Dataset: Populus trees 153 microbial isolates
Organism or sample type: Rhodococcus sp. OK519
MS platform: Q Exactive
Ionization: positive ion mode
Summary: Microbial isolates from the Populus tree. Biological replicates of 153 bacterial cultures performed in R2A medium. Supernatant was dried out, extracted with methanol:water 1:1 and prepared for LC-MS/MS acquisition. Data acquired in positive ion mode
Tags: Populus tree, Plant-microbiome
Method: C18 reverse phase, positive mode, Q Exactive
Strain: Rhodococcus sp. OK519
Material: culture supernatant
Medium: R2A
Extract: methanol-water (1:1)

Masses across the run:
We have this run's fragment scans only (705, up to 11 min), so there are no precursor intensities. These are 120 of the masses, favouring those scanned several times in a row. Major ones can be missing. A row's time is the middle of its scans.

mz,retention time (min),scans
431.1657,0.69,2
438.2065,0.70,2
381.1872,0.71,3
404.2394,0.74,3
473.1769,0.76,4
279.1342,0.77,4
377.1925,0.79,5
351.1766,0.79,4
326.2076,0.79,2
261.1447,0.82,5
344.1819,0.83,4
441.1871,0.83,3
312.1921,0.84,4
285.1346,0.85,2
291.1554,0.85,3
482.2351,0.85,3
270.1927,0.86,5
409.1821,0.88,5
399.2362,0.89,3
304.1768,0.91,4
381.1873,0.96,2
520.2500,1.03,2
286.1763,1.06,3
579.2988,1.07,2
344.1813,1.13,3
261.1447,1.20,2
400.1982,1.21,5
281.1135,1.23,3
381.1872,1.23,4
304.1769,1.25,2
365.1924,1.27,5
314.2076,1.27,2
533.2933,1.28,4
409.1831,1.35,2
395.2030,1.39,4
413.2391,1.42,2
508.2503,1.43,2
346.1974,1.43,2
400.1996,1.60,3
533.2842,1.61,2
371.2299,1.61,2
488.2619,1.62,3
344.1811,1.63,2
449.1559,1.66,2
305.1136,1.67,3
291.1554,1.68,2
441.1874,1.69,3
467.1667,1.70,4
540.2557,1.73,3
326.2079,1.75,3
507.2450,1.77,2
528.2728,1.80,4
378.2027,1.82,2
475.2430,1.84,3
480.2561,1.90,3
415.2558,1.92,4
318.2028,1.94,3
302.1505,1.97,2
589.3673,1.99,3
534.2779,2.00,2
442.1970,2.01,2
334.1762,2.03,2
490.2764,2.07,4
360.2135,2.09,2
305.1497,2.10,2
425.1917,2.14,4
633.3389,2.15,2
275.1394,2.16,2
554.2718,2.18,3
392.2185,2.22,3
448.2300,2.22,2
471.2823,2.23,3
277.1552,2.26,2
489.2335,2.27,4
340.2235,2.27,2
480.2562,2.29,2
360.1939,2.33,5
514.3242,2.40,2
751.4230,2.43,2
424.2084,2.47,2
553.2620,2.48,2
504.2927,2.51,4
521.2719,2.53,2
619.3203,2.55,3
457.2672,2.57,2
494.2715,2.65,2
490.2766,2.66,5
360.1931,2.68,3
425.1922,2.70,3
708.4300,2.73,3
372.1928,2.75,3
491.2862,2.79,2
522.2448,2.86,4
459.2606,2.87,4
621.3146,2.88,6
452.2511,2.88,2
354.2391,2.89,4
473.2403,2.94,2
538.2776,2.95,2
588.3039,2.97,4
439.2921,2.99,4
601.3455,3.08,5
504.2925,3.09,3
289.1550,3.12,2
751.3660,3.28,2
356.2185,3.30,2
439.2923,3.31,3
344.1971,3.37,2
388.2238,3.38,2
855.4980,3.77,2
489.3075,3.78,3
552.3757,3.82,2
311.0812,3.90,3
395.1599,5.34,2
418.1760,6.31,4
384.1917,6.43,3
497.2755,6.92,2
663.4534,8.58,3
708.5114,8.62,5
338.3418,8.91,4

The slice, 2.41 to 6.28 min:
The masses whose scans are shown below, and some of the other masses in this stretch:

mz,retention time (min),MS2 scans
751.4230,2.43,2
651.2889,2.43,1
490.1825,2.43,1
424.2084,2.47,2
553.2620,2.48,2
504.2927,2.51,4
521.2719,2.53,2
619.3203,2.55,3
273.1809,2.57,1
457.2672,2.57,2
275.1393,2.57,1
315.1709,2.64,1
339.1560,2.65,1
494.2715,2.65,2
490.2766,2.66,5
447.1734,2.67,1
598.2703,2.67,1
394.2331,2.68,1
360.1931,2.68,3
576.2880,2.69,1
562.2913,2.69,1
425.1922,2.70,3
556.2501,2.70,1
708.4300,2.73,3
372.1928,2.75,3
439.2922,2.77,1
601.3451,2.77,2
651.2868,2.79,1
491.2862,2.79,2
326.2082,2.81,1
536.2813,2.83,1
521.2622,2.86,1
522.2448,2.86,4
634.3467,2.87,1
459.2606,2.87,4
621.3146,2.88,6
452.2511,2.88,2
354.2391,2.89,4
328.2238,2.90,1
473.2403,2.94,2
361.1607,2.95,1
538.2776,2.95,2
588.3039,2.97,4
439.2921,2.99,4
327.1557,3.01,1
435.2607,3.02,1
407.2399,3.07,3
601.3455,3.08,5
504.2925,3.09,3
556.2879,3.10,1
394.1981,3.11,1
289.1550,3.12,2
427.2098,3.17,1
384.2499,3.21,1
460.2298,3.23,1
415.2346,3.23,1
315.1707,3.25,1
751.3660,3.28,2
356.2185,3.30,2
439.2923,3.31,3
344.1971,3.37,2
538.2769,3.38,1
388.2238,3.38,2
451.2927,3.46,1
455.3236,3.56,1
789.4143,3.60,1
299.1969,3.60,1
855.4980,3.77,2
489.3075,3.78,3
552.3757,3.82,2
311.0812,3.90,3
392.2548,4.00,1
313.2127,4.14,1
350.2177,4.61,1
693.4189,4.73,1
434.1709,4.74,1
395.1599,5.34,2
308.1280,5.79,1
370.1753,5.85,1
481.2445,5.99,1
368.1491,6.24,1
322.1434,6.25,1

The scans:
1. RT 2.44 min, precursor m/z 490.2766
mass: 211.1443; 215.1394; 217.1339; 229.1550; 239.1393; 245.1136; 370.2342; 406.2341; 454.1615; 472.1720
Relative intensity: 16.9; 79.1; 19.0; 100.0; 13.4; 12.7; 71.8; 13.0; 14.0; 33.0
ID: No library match. Formula candidates: C22H40N3O9+, score 0.27.

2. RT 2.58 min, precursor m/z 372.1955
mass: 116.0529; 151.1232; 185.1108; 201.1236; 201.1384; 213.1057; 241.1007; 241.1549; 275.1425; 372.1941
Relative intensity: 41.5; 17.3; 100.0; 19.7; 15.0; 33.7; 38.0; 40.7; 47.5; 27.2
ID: Likely formula C17H29N3O4S ([M+H]+, ion C17H30N3O4S+). A better scan would help confirm this.
Peak assignments:
116.0529 = C5H10NS+
151.1232 = C9H15N2+
185.1108 = C9H17N2S+
201.1236 = C9H17N2O3+
201.1384 = C13H17N2+
213.1057 = C10H17N2OS+
241.1007 = C11H17N2O2S+
241.1549 = C12H21N2O3+
275.1425 = C12H23N2O3S+ loss of C5H7NO
372.1941 = C17H30N3O4S+ precursor

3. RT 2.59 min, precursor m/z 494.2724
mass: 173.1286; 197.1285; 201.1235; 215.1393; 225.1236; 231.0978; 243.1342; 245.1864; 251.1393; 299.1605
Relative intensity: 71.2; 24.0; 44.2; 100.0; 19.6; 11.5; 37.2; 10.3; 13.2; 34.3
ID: Likely formula C21H39N3O10 ([M+H]+, ion C21H40N3O10+).
Peak assignments:
173.1286 = C8H17N2O2+
197.1285 = C10H17N2O2+
201.1235 = C9H17N2O3+
215.1393 = C10H19N2O3+
225.1236 = C11H17N2O3+
231.0978 = C9H15N2O5+
243.1342 = C11H19N2O4+
245.1864 = C12H25N2O3+
251.1393 = C13H19N2O3+
299.1605 = C14H23N2O5+

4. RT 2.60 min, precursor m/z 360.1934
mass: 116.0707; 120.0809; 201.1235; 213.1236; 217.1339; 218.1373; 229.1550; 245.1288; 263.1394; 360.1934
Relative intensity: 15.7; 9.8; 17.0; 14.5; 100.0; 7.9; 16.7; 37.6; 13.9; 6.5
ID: Likely Pro-Phe-Pro, O=C(NC(Cc1ccccc1)C(=O)N1CCCC1C(=O)O)C1CCCN1 or a close isomer (C19H25N3O4, [M+H]+). Class: Polypeptides.
Peak assignments:
116.0707 = C5H10NO2+
120.0809 = C8H10N+
201.1235 = C9H17N2O3+
213.1236 = C10H17N2O3+
217.1339 = C13H17N2O+
229.1550 = C11H21N2O3+
245.1288 = C14H17N2O2+
263.1394 = C14H19N2O3+ loss of C5H7NO
360.1934 = C19H26N3O4+ precursor

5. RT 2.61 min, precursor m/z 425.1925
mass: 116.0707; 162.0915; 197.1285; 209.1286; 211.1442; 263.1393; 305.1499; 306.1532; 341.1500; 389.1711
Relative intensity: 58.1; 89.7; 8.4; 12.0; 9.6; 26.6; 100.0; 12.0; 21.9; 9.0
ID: Likely formula C20H28N2O8 ([M+H]+, ion C20H29N2O8+).
Peak assignments:
116.0707 = C5H10NO2+
162.0915 = C10H12NO+
197.1285 = C10H17N2O2+
209.1286 = C11H17N2O2+
211.1442 = C11H19N2O2+
263.1393 = C14H19N2O3+
305.1499 = C16H21N2O4+
341.1500 = C19H21N2O4+
389.1711 = C20H25N2O6+ loss of 2 H2O

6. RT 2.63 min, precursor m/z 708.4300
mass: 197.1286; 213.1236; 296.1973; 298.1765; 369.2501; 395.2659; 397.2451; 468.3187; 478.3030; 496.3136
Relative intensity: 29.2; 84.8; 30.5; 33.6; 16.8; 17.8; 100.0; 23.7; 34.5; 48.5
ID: Likely CC(C)C(NC(=O)C(NC(=O)C1CCCN1C(=O)C(N)C(C)O)C(C)C)C(=O)NC(C(=O)N1CCCC1C(=O)N1CCCC1C(=O)O)C(C)C or a close isomer (C34H57N7O9, [M+H]+). Class: Polypeptides.
Peak assignments:
197.1286 = C10H17N2O2+
213.1236 = C10H17N2O3+
296.1973 = C15H26N3O3+
298.1765 = C14H24N3O4+
496.3136 = C24H42N5O6+

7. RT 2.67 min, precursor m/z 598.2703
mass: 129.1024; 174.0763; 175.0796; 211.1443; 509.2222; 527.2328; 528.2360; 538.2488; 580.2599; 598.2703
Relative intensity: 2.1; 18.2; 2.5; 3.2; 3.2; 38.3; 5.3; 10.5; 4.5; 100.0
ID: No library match. Formula candidates: C30H40N5O6S+, score 0.14. Losses from the precursor: H2O to 580.2599, C2H4O2 to 538.2488. Low-mass fragments fit 174.0763 C7H12NO4+, 129.1024 C6H13N2O+.

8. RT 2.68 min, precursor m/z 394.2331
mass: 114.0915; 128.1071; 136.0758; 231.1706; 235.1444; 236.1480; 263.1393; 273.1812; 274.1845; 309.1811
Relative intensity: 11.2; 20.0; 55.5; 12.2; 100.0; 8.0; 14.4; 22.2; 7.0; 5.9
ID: [M+H]+ of C20H31N3O5; a weak lead is Tyr-Leu-Val, CC(C)CC(NC(=O)C(N)Cc1ccc(O)cc1)C(=O)NC(C(=O)O)C(C)C or something close to it.
Peak assignments:
114.0915 = C6H12NO+
128.1071 = C7H14NO+
136.0758 = C8H10NO+
231.1706 = C11H23N2O3+
235.1444 = C13H19N2O2+
263.1393 = C14H19N2O3+
273.1812 = C13H25N2O4+
309.1811 = C16H25N2O4+ loss of C4H7NO

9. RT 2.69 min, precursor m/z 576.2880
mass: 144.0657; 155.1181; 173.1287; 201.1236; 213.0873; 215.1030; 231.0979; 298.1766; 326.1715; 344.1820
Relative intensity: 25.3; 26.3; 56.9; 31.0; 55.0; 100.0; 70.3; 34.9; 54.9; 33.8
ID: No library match. Formula candidates: C24H42N5O11+, score 0.18. Low-mass fragments fit 173.1287 C8H17N2O2+, 155.1181 C8H15N2O+, 144.0657 C6H10NO3+.

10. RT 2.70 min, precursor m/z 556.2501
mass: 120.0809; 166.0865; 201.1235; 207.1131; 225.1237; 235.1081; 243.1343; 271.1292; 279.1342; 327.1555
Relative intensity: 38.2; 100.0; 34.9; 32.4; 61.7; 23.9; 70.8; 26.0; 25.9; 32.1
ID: Likely formula C25H37N3O11 ([M+H]+, ion C25H38N3O11+).
Peak assignments:
120.0809 = C8H10N+
166.0865 = C9H12NO2+
201.1235 = C9H17N2O3+
207.1131 = C11H15N2O2+
225.1237 = C11H17N2O3+
235.1081 = C12H15N2O3+
243.1343 = C11H19N2O4+
271.1292 = C12H19N2O5+
279.1342 = C14H19N2O4+
327.1555 = C15H23N2O6+

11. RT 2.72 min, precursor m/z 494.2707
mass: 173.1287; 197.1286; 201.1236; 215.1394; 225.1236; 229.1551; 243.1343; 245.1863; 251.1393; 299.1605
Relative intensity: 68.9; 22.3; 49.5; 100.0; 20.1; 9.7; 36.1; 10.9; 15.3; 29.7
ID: Likely formula C21H39N3O10 ([M+H]+, ion C21H40N3O10+).
Peak assignments:
173.1287 = C8H17N2O2+
197.1286 = C10H17N2O2+
201.1236 = C9H17N2O3+
215.1394 = C10H19N2O3+
225.1236 = C11H17N2O3+
229.1551 = C11H21N2O3+
243.1343 = C11H19N2O4+
245.1863 = C12H25N2O3+
251.1393 = C13H19N2O3+
299.1605 = C14H23N2O5+

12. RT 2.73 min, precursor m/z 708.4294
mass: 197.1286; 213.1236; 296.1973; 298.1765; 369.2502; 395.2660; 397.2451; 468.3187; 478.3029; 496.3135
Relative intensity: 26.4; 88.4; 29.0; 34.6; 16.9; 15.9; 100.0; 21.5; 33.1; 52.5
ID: Likely CC(C)C(NC(=O)C(NC(=O)C1CCCN1C(=O)C(N)C(C)O)C(C)C)C(=O)NC(C(=O)N1CCCC1C(=O)N1CCCC1C(=O)O)C(C)C or a close isomer (C34H57N7O9, [M+H]+). Class: Polypeptides.
Peak assignments:
197.1286 = C10H17N2O2+
213.1236 = C10H17N2O3+
296.1973 = C15H26N3O3+
298.1765 = C14H24N3O4+
369.2502 = C18H33N4O4+
395.2660 = C20H35N4O4+
496.3135 = C24H42N5O6+

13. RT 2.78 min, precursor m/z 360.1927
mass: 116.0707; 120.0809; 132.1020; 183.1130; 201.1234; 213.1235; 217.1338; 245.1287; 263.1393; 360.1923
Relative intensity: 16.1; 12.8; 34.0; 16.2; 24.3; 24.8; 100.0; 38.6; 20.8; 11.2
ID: [M+H]+ of C19H25N3O4; a weak lead is Pro-Phe-Pro, O=C(NC(Cc1ccccc1)C(=O)N1CCCC1C(=O)O)C1CCCN1 or something close to it. Class: Polypeptides.
Peak assignments:
116.0707 = C5H10NO2+
120.0809 = C8H10N+
132.1020 = C6H14NO2+
183.1130 = C9H15N2O2+
201.1234 = C9H17N2O3+
213.1235 = C10H17N2O3+
217.1338 = C13H17N2O+
245.1287 = C14H17N2O2+
263.1393 = C14H19N2O3+ loss of C5H7NO
360.1923 = C19H26N3O4+ precursor
Chance of each structure for C19H25N3O4 [M+H]+:
Pro-Phe-Pro, O=C(NC(Cc1ccccc1)C(=O)N1CCCC1C(=O)O)C1CCCN1, p=0.28
Phe-Pro-Pro, NC(Cc1ccccc1)C(=O)N1CCCC1C(=O)N1CCCC1C(=O)O, p=0.22
other, p=0.50

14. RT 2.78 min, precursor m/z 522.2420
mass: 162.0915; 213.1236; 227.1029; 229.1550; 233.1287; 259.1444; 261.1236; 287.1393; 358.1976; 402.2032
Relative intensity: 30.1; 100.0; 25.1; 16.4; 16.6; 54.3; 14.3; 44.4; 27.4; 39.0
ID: Best ion formula, uncertain: C25H36N3O9+.
Peak assignments:
162.0915 = C10H12NO+
213.1236 = C10H17N2O3+
227.1029 = C10H15N2O4+
229.1550 = C11H21N2O3+
233.1287 = C13H17N2O2+
259.1444 = C15H19N2O2+
261.1236 = C14H17N2O3+
287.1393 = C16H19N2O3+
358.1976 = C16H28N3O6+
402.2032 = C21H28N3O5+

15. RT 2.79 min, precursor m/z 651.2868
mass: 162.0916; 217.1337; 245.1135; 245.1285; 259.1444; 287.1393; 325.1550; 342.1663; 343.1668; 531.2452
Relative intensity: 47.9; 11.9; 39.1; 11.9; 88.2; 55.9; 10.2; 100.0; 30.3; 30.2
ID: Best ion formula, uncertain: C30H43N4O12+.
Peak assignments:
162.0916 = C10H12NO+
217.1337 = C13H17N2O+
245.1135 = C10H17N2O5+
245.1285 = C14H17N2O2+
259.1444 = C15H19N2O2+
287.1393 = C16H19N2O3+
325.1550 = C19H21N2O3+
342.1663 = C15H24N3O6+

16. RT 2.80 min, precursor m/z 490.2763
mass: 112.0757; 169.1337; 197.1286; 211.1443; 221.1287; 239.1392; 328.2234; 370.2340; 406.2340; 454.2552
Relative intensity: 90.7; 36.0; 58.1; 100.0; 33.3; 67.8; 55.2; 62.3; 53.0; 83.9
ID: Best ion formula, uncertain: C22H40N3O9+.
Peak assignments:
112.0757 = C6H10NO+
169.1337 = C9H17N2O+
197.1286 = C10H17N2O2+
211.1443 = C11H19N2O2+
221.1287 = C12H17N2O2+
239.1392 = C12H19N2O3+
328.2234 = C16H30N3O4+
370.2340 = C18H32N3O5+
406.2340 = C21H32N3O5+
454.2552 = C22H36N3O7+ loss of 2 H2O

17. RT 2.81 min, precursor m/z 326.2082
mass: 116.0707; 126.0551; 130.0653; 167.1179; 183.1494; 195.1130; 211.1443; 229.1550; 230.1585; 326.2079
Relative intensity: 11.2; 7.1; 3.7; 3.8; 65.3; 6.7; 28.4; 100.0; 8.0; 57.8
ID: Likely formula C16H27N3O4 ([M+H]+, ion C16H28N3O4+). Class: Polypeptides.
Peak assignments:
116.0707 = C5H10NO2+
126.0551 = C6H8NO2+
183.1494 = C10H19N2O+
195.1130 = C10H15N2O2+
211.1443 = C11H19N2O2+
229.1550 = C11H21N2O3+ loss of C5H7NO
326.2079 = C16H28N3O4+ precursor
Chance of each structure for C16H27N3O4 [M+H]+:
Pro-Ile-Pro, CCC(C)C(NC(=O)C1CCCN1)C(=O)N1CCCC1C(=O)O, p=0.20
Pro-Pro-Ile, CCC(C)C(NC(=O)C1CCCN1C(=O)C1CCCN1)C(=O)O, p=0.11
Pro-Leu-Pro, CC(C)CC(NC(=O)C1CCCN1)C(=O)N1CCCC1C(=O)O, p=0.08
Pro-Pro-Leu, CC(C)CC(NC(=O)C1CCCN1C(=O)C1CCCN1)C(=O)O, p=0.05
other, p=0.56

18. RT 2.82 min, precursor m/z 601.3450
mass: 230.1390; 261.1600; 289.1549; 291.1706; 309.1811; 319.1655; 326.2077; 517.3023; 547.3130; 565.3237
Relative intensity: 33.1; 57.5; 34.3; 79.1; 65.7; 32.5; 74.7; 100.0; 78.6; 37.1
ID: Likely formula C28H48N4O10 ([M+H]+, ion C28H49N4O10+).
Peak assignments:
230.1390 = C11H20NO4+
261.1600 = C15H21N2O2+
289.1549 = C16H21N2O3+
291.1706 = C16H23N2O3+
309.1811 = C16H25N2O4+
319.1655 = C17H23N2O4+
326.2077 = C16H28N3O4+
547.3130 = C28H43N4O7+ loss of 3 H2O
565.3237 = C28H45N4O8+ loss of 2 H2O

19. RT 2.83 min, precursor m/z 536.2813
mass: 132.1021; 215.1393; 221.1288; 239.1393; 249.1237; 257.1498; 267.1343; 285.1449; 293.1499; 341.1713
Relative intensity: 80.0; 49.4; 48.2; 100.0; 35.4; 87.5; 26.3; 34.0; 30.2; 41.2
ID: Likely formula C23H41N3O11 ([M+H]+, ion C23H42N3O11+).
Peak assignments:
132.1021 = C6H14NO2+
215.1393 = C10H19N2O3+
221.1288 = C12H17N2O2+
239.1393 = C12H19N2O3+
249.1237 = C13H17N2O3+
257.1498 = C12H21N2O4+
267.1343 = C13H19N2O4+
285.1449 = C13H21N2O5+
293.1499 = C15H21N2O4+
341.1713 = C16H25N2O6+

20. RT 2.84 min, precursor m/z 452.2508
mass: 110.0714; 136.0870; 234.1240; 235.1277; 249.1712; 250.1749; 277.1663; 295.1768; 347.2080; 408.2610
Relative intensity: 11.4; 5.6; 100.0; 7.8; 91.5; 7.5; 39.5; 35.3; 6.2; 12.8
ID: Best ion formula, uncertain: C21H34N5O6+.
Peak assignments:
110.0714 = C5H8N3+
136.0870 = C7H10N3+
234.1240 = C12H16N3O2+
249.1712 = C13H21N4O+
277.1663 = C14H21N4O2+
295.1768 = C14H23N4O3+
347.2080 = C18H27N4O3+
408.2610 = C20H34N5O4+ loss of CO2

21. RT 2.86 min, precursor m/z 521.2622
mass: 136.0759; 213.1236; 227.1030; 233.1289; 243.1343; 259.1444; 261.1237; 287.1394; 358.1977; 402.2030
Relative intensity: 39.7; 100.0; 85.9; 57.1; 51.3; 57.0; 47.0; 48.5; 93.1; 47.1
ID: Likely formula C25H36N4O8 ([M+H]+, ion C25H37N4O8+). A better scan would help confirm this.
Peak assignments:
136.0759 = C8H10NO+
213.1236 = C10H17N2O3+
227.1030 = C10H15N2O4+
233.1289 = C13H17N2O2+
243.1343 = C11H19N2O4+
259.1444 = C15H19N2O2+
261.1237 = C14H17N2O3+
287.1394 = C16H19N2O3+
358.1977 = C16H28N3O6+
402.2030 = C21H28N3O5+

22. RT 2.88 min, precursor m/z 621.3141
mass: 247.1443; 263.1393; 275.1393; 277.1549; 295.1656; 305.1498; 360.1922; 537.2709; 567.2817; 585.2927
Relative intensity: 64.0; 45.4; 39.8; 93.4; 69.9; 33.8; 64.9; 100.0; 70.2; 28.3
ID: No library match. Formula candidates: C30H45N4O10+, score 0.10. Losses from the precursor: 2 H2O to 585.2927, 3 H2O to 567.2817.

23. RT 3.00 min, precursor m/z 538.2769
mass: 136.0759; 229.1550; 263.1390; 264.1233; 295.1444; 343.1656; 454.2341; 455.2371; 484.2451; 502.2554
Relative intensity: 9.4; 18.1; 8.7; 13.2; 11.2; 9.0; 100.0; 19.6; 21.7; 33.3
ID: Best ion formula, uncertain: C26H40N3O9+. The call may need more than this one scan.
Peak assignments:
136.0759 = C8H10NO+
229.1550 = C11H21N2O3+
263.1390 = C14H19N2O3+
264.1233 = C14H18NO4+
295.1444 = C18H19N2O2+
343.1656 = C19H23N2O4+
454.2341 = C25H32N3O5+
484.2451 = C26H34N3O6+ loss of 3 H2O
502.2554 = C26H36N3O7+ loss of 2 H2O

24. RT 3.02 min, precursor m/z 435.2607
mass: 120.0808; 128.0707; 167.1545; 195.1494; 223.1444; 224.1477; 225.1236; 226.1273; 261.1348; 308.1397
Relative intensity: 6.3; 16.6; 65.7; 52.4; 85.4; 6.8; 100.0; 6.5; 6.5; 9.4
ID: Likely formula C22H34N4O5 ([M+H]+, ion C22H35N4O5+).
Peak assignments:
120.0808 = C8H10N+
128.0707 = C6H10NO2+
167.1545 = C10H19N2+
195.1494 = C11H19N2O+
223.1444 = C12H19N2O2+
225.1236 = C11H17N2O3+
261.1348 = C13H17N4O2+

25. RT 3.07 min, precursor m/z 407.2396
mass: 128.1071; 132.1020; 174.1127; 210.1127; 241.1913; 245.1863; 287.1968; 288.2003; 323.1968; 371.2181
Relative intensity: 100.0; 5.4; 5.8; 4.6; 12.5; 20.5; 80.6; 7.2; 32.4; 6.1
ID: Likely formula C18H34N2O8 ([M+H]+, ion C18H35N2O8+).
Peak assignments:
128.1071 = C7H14NO+
132.1020 = C6H14NO2+
174.1127 = C8H16NO3+
210.1127 = C11H16NO3+
241.1913 = C13H25N2O2+
245.1863 = C12H25N2O3+
287.1968 = C14H27N2O4+
323.1968 = C17H27N2O4+
371.2181 = C18H31N2O6+ loss of 2 H2O

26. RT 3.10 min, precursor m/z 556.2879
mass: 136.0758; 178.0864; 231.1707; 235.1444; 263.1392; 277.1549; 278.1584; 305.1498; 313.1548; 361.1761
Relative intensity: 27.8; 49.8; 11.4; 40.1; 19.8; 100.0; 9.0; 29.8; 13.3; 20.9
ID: Best ion formula, uncertain: C26H42N3O10+. The call may need more than this one scan.
Peak assignments:
136.0758 = C8H10NO+
178.0864 = C10H12NO2+
231.1707 = C11H23N2O3+
235.1444 = C13H19N2O2+
263.1392 = C14H19N2O3+
277.1549 = C15H21N2O3+
305.1498 = C16H21N2O4+
361.1761 = C19H25N2O5+

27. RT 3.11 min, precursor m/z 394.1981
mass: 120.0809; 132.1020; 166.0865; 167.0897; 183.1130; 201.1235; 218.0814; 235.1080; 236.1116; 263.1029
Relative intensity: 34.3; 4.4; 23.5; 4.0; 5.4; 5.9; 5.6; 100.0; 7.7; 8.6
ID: Likely formula C19H27N3O6 ([M+H]+, ion C19H28N3O6+).
Peak assignments:
120.0809 = C8H10N+
132.1020 = C6H14NO2+
166.0865 = C9H12NO2+
183.1130 = C9H15N2O2+
201.1235 = C9H17N2O3+
218.0814 = C12H12NO3+
235.1080 = C12H15N2O3+
263.1029 = C13H15N2O4+
Chance of each structure for C19H27N3O6 [M+H]+:
Asp-Phe-Leu, CC(C)CC(NC(=O)C(Cc1ccccc1)NC(=O)C(N)CC(=O)O)C(=O)O, p=0.11
Asp-Phe-Ile, CCC(C)C(NC(=O)C(Cc1ccccc1)NC(=O)C(N)CC(=O)O)C(=O)O, p=0.08
other, p=0.81

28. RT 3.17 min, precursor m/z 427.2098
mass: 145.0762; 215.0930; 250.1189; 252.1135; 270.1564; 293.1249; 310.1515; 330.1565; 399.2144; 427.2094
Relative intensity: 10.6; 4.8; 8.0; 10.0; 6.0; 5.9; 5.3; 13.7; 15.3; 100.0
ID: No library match. Formula candidates: C21H27N6O4+, score 0.36. Losses from the precursor: CO to 399.2144. Low-mass fragments fit 145.0762 C9H9N2+.

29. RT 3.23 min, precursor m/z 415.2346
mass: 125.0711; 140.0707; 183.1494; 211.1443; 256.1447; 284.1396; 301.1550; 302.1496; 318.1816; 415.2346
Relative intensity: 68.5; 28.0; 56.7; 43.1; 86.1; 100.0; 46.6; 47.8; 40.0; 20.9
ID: [M+H]+ of C22H30N4O4; a weak lead is CCC(C)C(NC(=O)C(Cc1c[nH]c2ccccc12)NC(=O)C1CCCN1)C(=O)O or something close to it. Class: Carboxylic acids and derivatives.
Peak assignments:
125.0711 = C6H9N2O+
140.0707 = C7H10NO2+
183.1494 = C10H19N2O+
211.1443 = C11H19N2O2+
256.1447 = C15H18N3O+
284.1396 = C16H18N3O2+
301.1550 = C17H21N2O3+
302.1496 = C16H20N3O3+
318.1816 = C17H24N3O3+ loss of C5H7NO
415.2346 = C22H31N4O4+ precursor

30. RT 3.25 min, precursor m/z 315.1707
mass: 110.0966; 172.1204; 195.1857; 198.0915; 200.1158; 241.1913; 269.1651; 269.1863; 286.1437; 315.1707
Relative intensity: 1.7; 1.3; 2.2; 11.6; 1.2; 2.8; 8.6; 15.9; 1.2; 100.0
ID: Best ion formula, uncertain: C18H23N2O3+.
Peak assignments:
110.0966 = C7H12N+
198.0915 = C13H12NO+
269.1651 = C17H21N2O+ loss of CH2O2
286.1437 = C17H20NO3+ loss of CH3N
315.1707 = C18H23N2O3+ precursor

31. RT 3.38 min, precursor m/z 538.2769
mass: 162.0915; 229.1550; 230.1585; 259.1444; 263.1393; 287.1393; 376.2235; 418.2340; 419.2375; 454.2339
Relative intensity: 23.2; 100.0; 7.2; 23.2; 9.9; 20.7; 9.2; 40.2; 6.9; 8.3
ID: Best ion formula, uncertain: C26H40N3O9+. The call may need more than this one scan.
Peak assignments:
162.0915 = C10H12NO+
229.1550 = C11H21N2O3+
259.1444 = C15H19N2O2+
263.1393 = C14H19N2O3+
287.1393 = C16H19N2O3+
376.2235 = C20H30N3O4+
418.2340 = C22H32N3O5+
454.2339 = C25H32N3O5+

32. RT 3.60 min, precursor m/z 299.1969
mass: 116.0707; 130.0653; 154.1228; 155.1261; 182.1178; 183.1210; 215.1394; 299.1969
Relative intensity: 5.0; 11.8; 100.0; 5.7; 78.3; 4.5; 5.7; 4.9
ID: Likely formula C15H26N2O4 ([M+H]+, ion C15H27N2O4+). Class: Carboxylic acids and derivatives.
Peak assignments:
116.0707 = C5H10NO2+
130.0653 = C9H8N+
154.1228 = C9H16NO+
182.1178 = C10H16NO2+
215.1394 = C10H19N2O3+ loss of C5H8O
299.1969 = C15H27N2O4+ precursor

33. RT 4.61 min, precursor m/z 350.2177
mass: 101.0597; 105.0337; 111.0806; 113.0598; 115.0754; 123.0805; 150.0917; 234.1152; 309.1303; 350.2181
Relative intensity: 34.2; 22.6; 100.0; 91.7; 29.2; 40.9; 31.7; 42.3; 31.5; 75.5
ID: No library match. No formula scored well. Low-mass fragments fit 150.0917 C9H12NO+, 123.0805 C8H11O+, 115.0754 C6H11O2+, 113.0598 C6H9O2+, 111.0806 C7H11O+, 101.0597 C5H9O2+.

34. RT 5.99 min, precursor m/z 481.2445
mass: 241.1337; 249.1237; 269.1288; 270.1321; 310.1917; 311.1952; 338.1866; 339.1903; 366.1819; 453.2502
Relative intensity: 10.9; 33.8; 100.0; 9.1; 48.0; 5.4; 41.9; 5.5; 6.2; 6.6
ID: Likely formula C26H32N4O5 ([M+H]+, ion C26H33N4O5+).
Peak assignments:
241.1337 = C15H17N2O+
249.1237 = C13H17N2O3+
269.1288 = C16H17N2O2+
310.1917 = C19H24N3O+
338.1866 = C20H24N3O2+
366.1819 = C21H24N3O3+
453.2502 = C25H33N4O4+ loss of CO

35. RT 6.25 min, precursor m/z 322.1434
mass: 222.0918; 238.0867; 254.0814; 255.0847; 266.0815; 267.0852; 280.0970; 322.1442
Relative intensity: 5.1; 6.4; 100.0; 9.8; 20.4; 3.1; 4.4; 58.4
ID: Likely formula C20H19NO3 ([M+H]+, ion C20H20NO3+).
Peak assignments:
222.0918 = C15H12NO+
238.0867 = C15H12NO2+ loss of C5H8O
254.0814 = C15H12NO3+ loss of C5H8
266.0815 = C16H12NO3+ loss of C4H8
280.0970 = C17H14NO3+ loss of C3H6
322.1442 = C20H20NO3+ precursor
Chance of each structure for C20H19NO3 [M+H]+:
C=C(C)C1CCC2=Cc3c(cc(-c4cccnc4)oc3=O)OC2C1, p=0.06
Acronine, COc1cc2c(c3c1c(=O)c1ccccc1n3C)C=CC(C)(C)O2, p=0.05
3-ethyl-6-hydroxy-3,12-dimethylpyrano[2,3-c]acridin-7-one, CCC1(C)C=Cc2c(cc(O)c3c(=O)c4ccccc4n(C)c23)O1, p=0.04
other, p=0.85

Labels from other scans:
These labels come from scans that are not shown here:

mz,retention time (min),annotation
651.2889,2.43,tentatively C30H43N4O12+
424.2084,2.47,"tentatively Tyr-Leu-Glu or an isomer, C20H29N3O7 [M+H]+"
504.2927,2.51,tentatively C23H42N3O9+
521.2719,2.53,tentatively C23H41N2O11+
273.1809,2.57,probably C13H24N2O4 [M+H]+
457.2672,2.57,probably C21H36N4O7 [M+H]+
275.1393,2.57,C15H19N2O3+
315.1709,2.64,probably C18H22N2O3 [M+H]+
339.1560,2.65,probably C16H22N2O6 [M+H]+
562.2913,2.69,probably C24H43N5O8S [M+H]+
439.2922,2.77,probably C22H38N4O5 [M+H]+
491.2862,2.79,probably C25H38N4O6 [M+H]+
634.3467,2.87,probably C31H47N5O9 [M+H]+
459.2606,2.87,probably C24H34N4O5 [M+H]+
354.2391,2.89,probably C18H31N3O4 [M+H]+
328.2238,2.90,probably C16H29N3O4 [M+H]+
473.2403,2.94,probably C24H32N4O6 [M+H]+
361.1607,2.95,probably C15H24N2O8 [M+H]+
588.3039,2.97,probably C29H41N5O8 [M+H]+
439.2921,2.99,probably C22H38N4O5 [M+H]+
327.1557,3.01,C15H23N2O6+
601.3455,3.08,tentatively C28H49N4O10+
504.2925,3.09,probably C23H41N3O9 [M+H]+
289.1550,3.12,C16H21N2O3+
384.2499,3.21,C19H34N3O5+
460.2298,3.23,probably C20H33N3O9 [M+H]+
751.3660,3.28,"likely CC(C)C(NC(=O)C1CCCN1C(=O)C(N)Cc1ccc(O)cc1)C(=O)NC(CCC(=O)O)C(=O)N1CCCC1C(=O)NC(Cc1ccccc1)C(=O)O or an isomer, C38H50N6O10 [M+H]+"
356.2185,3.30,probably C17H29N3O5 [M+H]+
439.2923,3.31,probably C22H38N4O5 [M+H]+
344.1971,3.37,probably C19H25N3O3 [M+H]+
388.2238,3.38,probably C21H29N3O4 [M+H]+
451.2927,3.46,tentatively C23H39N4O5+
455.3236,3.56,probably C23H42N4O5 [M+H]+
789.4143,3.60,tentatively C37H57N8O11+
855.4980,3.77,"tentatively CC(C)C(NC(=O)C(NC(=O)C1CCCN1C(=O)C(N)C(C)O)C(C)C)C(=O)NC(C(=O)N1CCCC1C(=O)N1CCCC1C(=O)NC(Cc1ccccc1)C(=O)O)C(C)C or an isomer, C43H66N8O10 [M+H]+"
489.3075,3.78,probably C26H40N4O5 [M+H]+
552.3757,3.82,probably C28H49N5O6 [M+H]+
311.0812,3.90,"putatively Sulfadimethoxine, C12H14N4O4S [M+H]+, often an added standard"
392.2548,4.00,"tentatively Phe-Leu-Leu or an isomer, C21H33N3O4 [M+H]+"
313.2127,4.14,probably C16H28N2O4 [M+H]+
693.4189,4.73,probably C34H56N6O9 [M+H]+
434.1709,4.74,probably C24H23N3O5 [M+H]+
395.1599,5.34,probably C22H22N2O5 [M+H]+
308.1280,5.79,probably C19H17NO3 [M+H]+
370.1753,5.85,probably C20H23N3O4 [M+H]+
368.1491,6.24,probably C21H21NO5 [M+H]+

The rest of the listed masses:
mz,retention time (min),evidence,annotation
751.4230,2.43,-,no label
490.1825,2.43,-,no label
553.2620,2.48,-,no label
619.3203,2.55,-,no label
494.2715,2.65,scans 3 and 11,probably C21H39N3O10 [M+H]+
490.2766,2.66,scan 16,tentatively C22H40N3O9+
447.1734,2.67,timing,probably [M+Na]+ of the molecule that gives 425.1922 (C20H28N2O8)
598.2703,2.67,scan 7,no label
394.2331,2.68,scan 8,"tentatively Tyr-Leu-Val or an isomer, C20H31N3O5 [M+H]+"
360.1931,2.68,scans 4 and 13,"likely Pro-Phe-Pro or an isomer, C19H25N3O4 [M+H]+"
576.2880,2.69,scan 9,no label
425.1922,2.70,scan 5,probably C20H28N2O8 [M+H]+
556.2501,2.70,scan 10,probably C25H37N3O11 [M+H]+
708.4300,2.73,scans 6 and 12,"likely CC(C)C(NC(=O)C(NC(=O)C1CCCN1C(=O)C(N)C(C)O)C(C)C)C(=O)NC(C(=O)N1CCCC1C(=O)N1CCCC1C(=O)O)C(C)C or an isomer, C34H57N7O9 [M+H]+"
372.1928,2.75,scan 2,probably C17H29N3O4S [M+H]+
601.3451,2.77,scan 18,probably C28H48N4O10 [M+H]+
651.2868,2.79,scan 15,tentatively C30H43N4O12+
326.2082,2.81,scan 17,probably C16H27N3O4 [M+H]+
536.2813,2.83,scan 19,probably C23H41N3O11 [M+H]+
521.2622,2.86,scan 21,probably C25H36N4O8 [M+H]+
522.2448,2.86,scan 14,tentatively C25H36N3O9+
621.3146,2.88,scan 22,no label
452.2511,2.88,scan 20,tentatively C21H34N5O6+
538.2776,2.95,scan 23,tentatively C26H40N3O9+
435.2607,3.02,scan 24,probably C22H34N4O5 [M+H]+
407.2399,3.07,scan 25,probably C18H34N2O8 [M+H]+
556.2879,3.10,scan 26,tentatively C26H42N3O10+
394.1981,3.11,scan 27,probably C19H27N3O6 [M+H]+
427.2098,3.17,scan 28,no label
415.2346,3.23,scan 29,"tentatively CCC(C)C(NC(=O)C(Cc1c[nH]c2ccccc12)NC(=O)C1CCCN1)C(=O)O or an isomer, C22H30N4O4 [M+H]+"
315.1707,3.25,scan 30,tentatively C18H23N2O3+
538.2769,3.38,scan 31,tentatively C26H40N3O9+
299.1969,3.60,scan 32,probably C15H26N2O4 [M+H]+
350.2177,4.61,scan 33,no label
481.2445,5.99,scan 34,probably C26H32N4O5 [M+H]+
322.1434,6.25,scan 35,probably C20H19NO3 [M+H]+

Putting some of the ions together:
- At 2.70 min, 2 masses probably come from one molecule, C20H28N2O8: 425.1922 [M+H]+ and 447.1734 [M+Na]+.